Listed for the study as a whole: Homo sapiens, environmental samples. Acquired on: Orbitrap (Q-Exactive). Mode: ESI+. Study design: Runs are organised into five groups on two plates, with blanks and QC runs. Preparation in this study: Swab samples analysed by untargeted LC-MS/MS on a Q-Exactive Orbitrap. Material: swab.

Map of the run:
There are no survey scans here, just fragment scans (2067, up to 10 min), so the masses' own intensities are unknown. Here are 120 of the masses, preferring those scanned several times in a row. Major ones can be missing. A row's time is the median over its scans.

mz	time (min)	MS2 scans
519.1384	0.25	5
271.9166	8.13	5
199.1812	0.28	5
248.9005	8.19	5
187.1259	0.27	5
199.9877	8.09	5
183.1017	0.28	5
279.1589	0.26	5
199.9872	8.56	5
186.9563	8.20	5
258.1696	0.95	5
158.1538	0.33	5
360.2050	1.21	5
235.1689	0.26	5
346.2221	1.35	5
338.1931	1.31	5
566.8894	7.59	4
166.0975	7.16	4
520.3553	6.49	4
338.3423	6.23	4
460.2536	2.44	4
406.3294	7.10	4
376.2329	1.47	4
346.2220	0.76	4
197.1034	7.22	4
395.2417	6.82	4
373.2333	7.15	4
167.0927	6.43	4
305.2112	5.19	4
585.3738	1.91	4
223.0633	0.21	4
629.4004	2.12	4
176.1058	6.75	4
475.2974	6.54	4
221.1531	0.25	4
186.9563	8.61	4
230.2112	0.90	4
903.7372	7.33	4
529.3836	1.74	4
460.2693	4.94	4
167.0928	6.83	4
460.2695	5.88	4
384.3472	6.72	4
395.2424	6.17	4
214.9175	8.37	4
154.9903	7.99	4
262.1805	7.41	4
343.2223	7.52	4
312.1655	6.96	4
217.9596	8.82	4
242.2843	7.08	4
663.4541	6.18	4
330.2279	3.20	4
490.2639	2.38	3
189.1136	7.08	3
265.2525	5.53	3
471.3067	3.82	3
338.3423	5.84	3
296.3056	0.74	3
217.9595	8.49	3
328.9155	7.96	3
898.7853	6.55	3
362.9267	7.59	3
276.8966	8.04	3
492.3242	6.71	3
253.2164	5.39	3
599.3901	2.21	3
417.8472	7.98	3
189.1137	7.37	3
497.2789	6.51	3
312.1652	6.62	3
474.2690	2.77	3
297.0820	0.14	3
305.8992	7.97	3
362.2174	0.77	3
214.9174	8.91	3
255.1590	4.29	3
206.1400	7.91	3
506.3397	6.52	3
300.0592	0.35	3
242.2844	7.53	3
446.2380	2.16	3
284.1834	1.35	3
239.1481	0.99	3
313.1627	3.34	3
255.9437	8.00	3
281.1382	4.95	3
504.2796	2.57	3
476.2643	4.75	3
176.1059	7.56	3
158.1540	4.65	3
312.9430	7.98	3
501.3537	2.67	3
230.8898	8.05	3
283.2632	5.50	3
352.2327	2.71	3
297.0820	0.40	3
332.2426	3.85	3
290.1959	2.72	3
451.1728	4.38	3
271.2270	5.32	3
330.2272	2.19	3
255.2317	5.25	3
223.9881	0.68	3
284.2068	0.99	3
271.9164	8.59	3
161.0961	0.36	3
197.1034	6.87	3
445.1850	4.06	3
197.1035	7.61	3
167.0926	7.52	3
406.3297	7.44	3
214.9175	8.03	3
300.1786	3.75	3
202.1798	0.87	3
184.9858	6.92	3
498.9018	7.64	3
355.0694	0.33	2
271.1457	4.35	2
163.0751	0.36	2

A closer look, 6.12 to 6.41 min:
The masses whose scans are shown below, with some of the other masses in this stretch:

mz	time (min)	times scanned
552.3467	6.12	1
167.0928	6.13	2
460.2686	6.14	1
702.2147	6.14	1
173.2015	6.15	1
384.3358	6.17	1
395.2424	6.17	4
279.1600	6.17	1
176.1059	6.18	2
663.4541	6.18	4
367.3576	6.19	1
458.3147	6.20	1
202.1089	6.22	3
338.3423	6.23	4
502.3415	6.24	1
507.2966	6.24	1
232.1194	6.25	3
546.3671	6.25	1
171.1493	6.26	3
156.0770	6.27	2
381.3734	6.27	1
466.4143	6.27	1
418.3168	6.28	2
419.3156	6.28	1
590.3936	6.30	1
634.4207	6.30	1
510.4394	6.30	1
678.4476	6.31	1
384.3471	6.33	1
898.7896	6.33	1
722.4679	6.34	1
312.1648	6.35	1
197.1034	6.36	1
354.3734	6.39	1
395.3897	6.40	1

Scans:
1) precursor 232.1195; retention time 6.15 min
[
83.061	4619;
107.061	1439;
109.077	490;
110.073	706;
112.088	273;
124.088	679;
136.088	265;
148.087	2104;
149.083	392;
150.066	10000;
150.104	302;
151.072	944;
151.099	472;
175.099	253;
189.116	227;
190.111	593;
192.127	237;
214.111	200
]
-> Tentative composition C11H14N5O+. Another ion of the same compound would help confirm this. (p = 0.84).
Peak assignments:
83.061 C4H7N2+
107.061 C6H7N2+
109.077 C6H9N2+
148.087 C8H10N3+
150.066 C7H8N3O+
151.099 C7H11N4+

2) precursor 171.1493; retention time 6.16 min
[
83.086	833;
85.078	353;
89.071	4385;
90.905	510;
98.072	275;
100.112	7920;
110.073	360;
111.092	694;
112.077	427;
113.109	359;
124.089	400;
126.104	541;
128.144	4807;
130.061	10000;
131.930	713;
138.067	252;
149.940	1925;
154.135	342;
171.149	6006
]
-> Tentative composition C9H19N2O+. (p = 0.64).
Peak assignments:
83.086 C6H11+
89.071 C3H9N2O+
100.112 C6H14N+
111.092 C6H11N2+
112.077 C6H10NO+
128.144 C8H18N+
171.149 C9H19N2O+ precursor

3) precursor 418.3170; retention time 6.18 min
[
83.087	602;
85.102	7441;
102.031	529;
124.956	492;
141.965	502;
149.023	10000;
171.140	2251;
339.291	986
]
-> By mass alone: 85.102 C6H13+, 83.087 C6H11+. Formula: undetermined. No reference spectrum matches.

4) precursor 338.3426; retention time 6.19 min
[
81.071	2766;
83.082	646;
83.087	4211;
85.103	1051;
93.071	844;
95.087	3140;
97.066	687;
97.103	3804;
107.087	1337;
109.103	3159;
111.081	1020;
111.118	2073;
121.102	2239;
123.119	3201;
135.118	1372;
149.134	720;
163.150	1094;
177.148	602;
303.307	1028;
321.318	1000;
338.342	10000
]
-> Composition C22H44NO+; not identified further.

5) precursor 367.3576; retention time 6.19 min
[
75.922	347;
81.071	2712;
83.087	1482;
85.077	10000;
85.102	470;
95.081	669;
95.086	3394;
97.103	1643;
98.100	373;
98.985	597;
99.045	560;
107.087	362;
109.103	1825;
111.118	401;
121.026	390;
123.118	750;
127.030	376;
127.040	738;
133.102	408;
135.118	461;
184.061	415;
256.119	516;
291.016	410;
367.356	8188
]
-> By mass alone: 127.040 C6H7O3+, 99.045 C5H7O2+, 95.086 C7H11+, 85.077 C4H9N2+, 83.087 C6H11+. Formula: undetermined. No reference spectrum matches.

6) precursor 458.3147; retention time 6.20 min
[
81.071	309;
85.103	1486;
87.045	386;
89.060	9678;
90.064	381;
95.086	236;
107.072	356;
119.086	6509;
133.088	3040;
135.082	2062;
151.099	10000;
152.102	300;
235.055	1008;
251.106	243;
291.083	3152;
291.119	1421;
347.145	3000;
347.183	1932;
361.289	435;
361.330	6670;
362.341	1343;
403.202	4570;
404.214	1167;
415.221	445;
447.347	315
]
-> Composition C21H48NO7S+; not identified further. This scan alone may not settle the call.

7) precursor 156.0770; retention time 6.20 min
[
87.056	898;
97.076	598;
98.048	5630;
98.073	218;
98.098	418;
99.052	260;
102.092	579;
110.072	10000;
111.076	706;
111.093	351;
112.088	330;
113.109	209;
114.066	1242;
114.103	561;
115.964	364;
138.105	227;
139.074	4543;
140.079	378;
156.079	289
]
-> [M+H]+ of C6H9N3O2, probably histidine, NC(Cc1c[nH]cn1)C(=O)O. (p = 0.75).
Ranked candidates for C6H9N3O2 [M+H]+:
histidine, NC(Cc1c[nH]cn1)C(=O)O (75%)
none of these (25%)
Peak assignments:
87.056 C3H7N2O+
97.076 C5H9N2+
110.072 C5H8N3+ histidine immonium
114.066 C4H8N3O+
139.074 C6H9N3O+•
156.079 C6H10N3O2+ precursor

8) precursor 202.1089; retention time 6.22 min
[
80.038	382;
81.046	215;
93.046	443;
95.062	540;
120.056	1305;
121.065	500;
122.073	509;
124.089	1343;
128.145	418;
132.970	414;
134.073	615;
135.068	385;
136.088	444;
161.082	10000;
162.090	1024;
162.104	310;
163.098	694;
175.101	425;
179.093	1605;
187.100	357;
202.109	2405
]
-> Composition C10H12N5+; not identified further. This scan alone may not settle the call. (p = 0.98).
Peak assignments:
120.056 C6H6N3+
161.082 C8H9N4+
162.090 C8H10N4+•
163.098 C8H11N4+
202.109 C10H12N5+ precursor

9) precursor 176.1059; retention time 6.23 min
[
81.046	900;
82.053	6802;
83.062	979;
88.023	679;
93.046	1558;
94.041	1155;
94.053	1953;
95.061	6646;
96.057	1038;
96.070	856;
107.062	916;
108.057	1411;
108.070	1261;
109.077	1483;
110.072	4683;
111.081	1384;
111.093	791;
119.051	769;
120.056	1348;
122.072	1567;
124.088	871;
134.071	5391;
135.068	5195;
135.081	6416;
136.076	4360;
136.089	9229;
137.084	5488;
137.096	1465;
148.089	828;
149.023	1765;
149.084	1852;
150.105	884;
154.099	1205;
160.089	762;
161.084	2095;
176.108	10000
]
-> Tentative composition C11H14NO+. (p = 0.83).
Peak assignments:
94.041 C6H6O+•
108.057 C7H8O+•
111.081 C7H11O+
135.068 C8H9NO+•
135.081 C9H11O+
136.076 C8H10NO+
136.089 C9H12O+•
137.084 C8H11NO+•
137.096 C9H13O+
149.084 C9H11NO+•
161.084 C10H11NO+•
176.108 C11H14NO+ precursor

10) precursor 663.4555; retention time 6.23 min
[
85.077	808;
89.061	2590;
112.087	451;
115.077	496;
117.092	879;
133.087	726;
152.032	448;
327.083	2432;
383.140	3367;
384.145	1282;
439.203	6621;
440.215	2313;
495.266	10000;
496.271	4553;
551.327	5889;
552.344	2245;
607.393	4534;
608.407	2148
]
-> [M+H]+ of C42H63O4P, probably Tris(2,4-di-tert-butylphenyl)phosphate, CC(C)(C)c1ccc(OP(=O)(Oc2ccc(C(C)(C)C)cc2C(C)(C)C)Oc2ccc(C(C)(C)C)cc2C(C)(C)C)c(C(C)(C)C)c1.

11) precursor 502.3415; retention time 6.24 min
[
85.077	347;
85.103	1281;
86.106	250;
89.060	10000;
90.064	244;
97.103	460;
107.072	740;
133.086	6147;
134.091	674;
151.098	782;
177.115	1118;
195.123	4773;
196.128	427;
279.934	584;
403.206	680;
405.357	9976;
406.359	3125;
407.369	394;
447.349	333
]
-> Tentatively CCCCCCCCCCCCCCCOCCOCCOCCOCCOS(=O)(=O)O or a related isomer (C23H48O8S, [M+NH4]+). (p = 0.65). Class: Organic sulfuric acids and derivatives.
Peak assignments:
89.060 C4H9O2+
133.086 C6H13O3+
177.115 C11H15NO+•
195.123 C8H19O5+
405.357 C23H49O5+

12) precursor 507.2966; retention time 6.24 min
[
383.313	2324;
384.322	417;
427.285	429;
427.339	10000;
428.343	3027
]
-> Elutes with scan 11, and together they fit one molecule, C23H48O8S, as [M+NH4]+ there and [M+Na]+ here. Tentatively CCCCCCCCCCCCCCCOCCOCCOCCOCCOS(=O)(=O)O or a related isomer (C23H48O8S, [M+Na]+). (p = 0.69). Class: Organic sulfuric acids and derivatives.
Peak assignments:
383.313 C21H44NaO4+
427.285 C22H44NaO4S+
427.339 C23H48NaO5+

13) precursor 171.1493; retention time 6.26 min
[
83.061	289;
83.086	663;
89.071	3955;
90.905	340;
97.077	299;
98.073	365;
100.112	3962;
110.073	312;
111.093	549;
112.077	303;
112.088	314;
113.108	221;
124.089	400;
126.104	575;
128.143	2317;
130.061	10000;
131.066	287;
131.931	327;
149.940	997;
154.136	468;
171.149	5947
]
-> Tentative composition C9H19N2O+. (p = 0.64).
Peak assignments:
83.086 C6H11+
89.071 C3H9N2O+
100.112 C6H14N+
128.143 C8H18N+
171.149 C9H19N2O+ precursor

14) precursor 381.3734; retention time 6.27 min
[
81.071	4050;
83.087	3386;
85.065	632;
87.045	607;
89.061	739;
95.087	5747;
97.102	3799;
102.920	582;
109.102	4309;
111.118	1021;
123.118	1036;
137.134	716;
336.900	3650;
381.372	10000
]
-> By mass alone: 111.118 C8H15+, 109.102 C8H13+, 89.061 C4H9O2+, 85.065 C5H9O+. Formula: undetermined. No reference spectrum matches.

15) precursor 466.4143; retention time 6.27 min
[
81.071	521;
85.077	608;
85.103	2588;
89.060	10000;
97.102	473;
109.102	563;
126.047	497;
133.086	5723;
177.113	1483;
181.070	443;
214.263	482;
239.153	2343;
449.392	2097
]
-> By mass alone: 109.102 C8H13+, 89.060 C4H9O2+, 85.077 C4H9N2+. Possible markers: 89.060 (polyethylene glycol unit). Formula: undetermined. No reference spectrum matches.

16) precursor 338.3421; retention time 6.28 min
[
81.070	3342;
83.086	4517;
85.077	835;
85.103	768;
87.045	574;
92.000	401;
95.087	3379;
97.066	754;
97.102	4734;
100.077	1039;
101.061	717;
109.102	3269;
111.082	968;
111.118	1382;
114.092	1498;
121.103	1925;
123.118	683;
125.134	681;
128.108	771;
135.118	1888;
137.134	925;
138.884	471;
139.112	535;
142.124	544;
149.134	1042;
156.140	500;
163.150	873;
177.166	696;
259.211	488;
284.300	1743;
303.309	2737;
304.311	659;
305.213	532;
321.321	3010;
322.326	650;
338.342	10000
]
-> Composition C22H44NO+; not identified further. This scan alone may not settle the call. (p = 0.96).
Peak assignments:
81.070 C6H9+
83.086 C6H11+
97.066 C6H9O+
97.102 C7H13+
100.077 C5H10NO+
109.102 C8H13+
111.082 C7H11O+
111.118 C8H15+
114.092 C6H12NO+
137.134 C10H17+
139.112 C9H15O+
142.124 C8H16NO+
149.134 C11H17+
163.150 C12H19+
338.342 C22H44NO+ precursor

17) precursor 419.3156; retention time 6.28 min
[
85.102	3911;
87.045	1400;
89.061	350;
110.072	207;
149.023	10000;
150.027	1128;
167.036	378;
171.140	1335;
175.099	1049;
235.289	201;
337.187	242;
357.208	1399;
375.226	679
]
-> Tentatively Diisononyl phthalate, CC(C)CCCCCCOC(=O)c1ccccc1C(=O)OCCCCCCC(C)C or a related isomer (C26H42O4, [M+H]+). (p = 0.55). Class: Benzene and substituted derivatives.
Peak assignments:
85.102 C6H13+
87.045 C4H7O2+
149.023 C8H5O3+

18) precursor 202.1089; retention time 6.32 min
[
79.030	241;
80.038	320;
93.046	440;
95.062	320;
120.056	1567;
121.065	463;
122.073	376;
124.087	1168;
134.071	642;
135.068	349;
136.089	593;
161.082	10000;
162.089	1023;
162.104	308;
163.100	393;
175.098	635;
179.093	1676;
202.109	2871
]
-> Composition C10H12N5+; not identified further. This scan alone may not settle the call. (p = 0.98).
Peak assignments:
120.056 C6H6N3+
124.087 C6H10N3+
134.071 C7H8N3+
161.082 C8H9N4+
175.098 C9H11N4+
202.109 C10H12N5+ precursor

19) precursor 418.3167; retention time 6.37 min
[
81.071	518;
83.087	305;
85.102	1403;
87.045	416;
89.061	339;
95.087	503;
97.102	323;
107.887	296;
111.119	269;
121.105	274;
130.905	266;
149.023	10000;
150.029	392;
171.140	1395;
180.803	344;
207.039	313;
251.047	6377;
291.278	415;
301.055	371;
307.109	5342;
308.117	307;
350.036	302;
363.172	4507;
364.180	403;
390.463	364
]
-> By mass alone: 95.087 C7H11+, 81.071 C6H9+. Formula: undetermined. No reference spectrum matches.

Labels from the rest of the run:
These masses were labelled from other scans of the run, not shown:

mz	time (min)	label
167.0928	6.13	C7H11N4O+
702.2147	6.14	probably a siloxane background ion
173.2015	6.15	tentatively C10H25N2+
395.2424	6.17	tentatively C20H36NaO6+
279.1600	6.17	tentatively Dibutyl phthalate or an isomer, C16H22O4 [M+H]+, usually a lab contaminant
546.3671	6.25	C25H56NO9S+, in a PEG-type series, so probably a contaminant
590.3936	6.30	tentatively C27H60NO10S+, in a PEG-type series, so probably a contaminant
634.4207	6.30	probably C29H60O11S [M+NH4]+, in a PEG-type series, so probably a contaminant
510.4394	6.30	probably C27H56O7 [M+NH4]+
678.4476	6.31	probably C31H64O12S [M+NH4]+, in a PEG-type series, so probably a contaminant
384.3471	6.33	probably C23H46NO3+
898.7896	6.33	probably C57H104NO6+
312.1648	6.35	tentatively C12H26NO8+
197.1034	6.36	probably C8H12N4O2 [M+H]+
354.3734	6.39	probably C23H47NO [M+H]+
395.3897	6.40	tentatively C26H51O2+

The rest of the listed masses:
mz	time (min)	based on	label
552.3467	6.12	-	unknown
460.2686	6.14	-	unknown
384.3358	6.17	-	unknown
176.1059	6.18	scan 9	tentatively C11H14NO+
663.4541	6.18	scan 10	likely Tris(2,4-di-tert-butylphenyl)phosphate, C42H63O4P [M+H]+, usually a lab contaminant
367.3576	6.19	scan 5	unknown
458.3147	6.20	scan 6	probably C21H48NO7S+, in a PEG-type series, so probably a contaminant
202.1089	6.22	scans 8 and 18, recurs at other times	probably C10H12N5+ (perhaps background, or a peak's tail)
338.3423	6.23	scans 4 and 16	probably C22H44NO+
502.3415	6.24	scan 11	tentatively CCCCCCCCCCCCCCCOCCOCCOCCOCCOS(=O)(=O)O or an isomer, C23H48O8S [M+NH4]+, usually a lab contaminant
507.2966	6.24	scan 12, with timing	probably [M+Na]+ of the molecule that gives 502.3415 (tentatively CCCCCCCCCCCCCCCOCCOCCOCCOCCOS(=O)(=O)O or an isomer), usually a lab contaminant
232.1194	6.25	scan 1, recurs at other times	tentatively C11H14N5O+ (perhaps background, or a peak's tail)
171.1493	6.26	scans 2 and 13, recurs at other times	tentatively C9H19N2O+ (perhaps background, or a peak's tail)
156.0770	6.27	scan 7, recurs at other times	likely histidine, C6H9N3O2 [M+H]+ (perhaps background, or a peak's tail)
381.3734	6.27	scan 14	unknown
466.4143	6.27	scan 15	unknown
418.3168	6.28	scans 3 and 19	unknown
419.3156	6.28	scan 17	tentatively Diisononyl phthalate or an isomer, C26H42O4 [M+H]+, usually a lab contaminant
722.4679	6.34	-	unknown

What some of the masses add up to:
- At 6.24 min, 2 masses probably come from one molecule, tentatively CCCCCCCCCCCCCCCOCCOCCOCCOCCOS(=O)(=O)O or an isomer (C23H48O8S), usually a lab contaminant: 502.3415 [M+NH4]+ and 507.2966 [M+Na]+.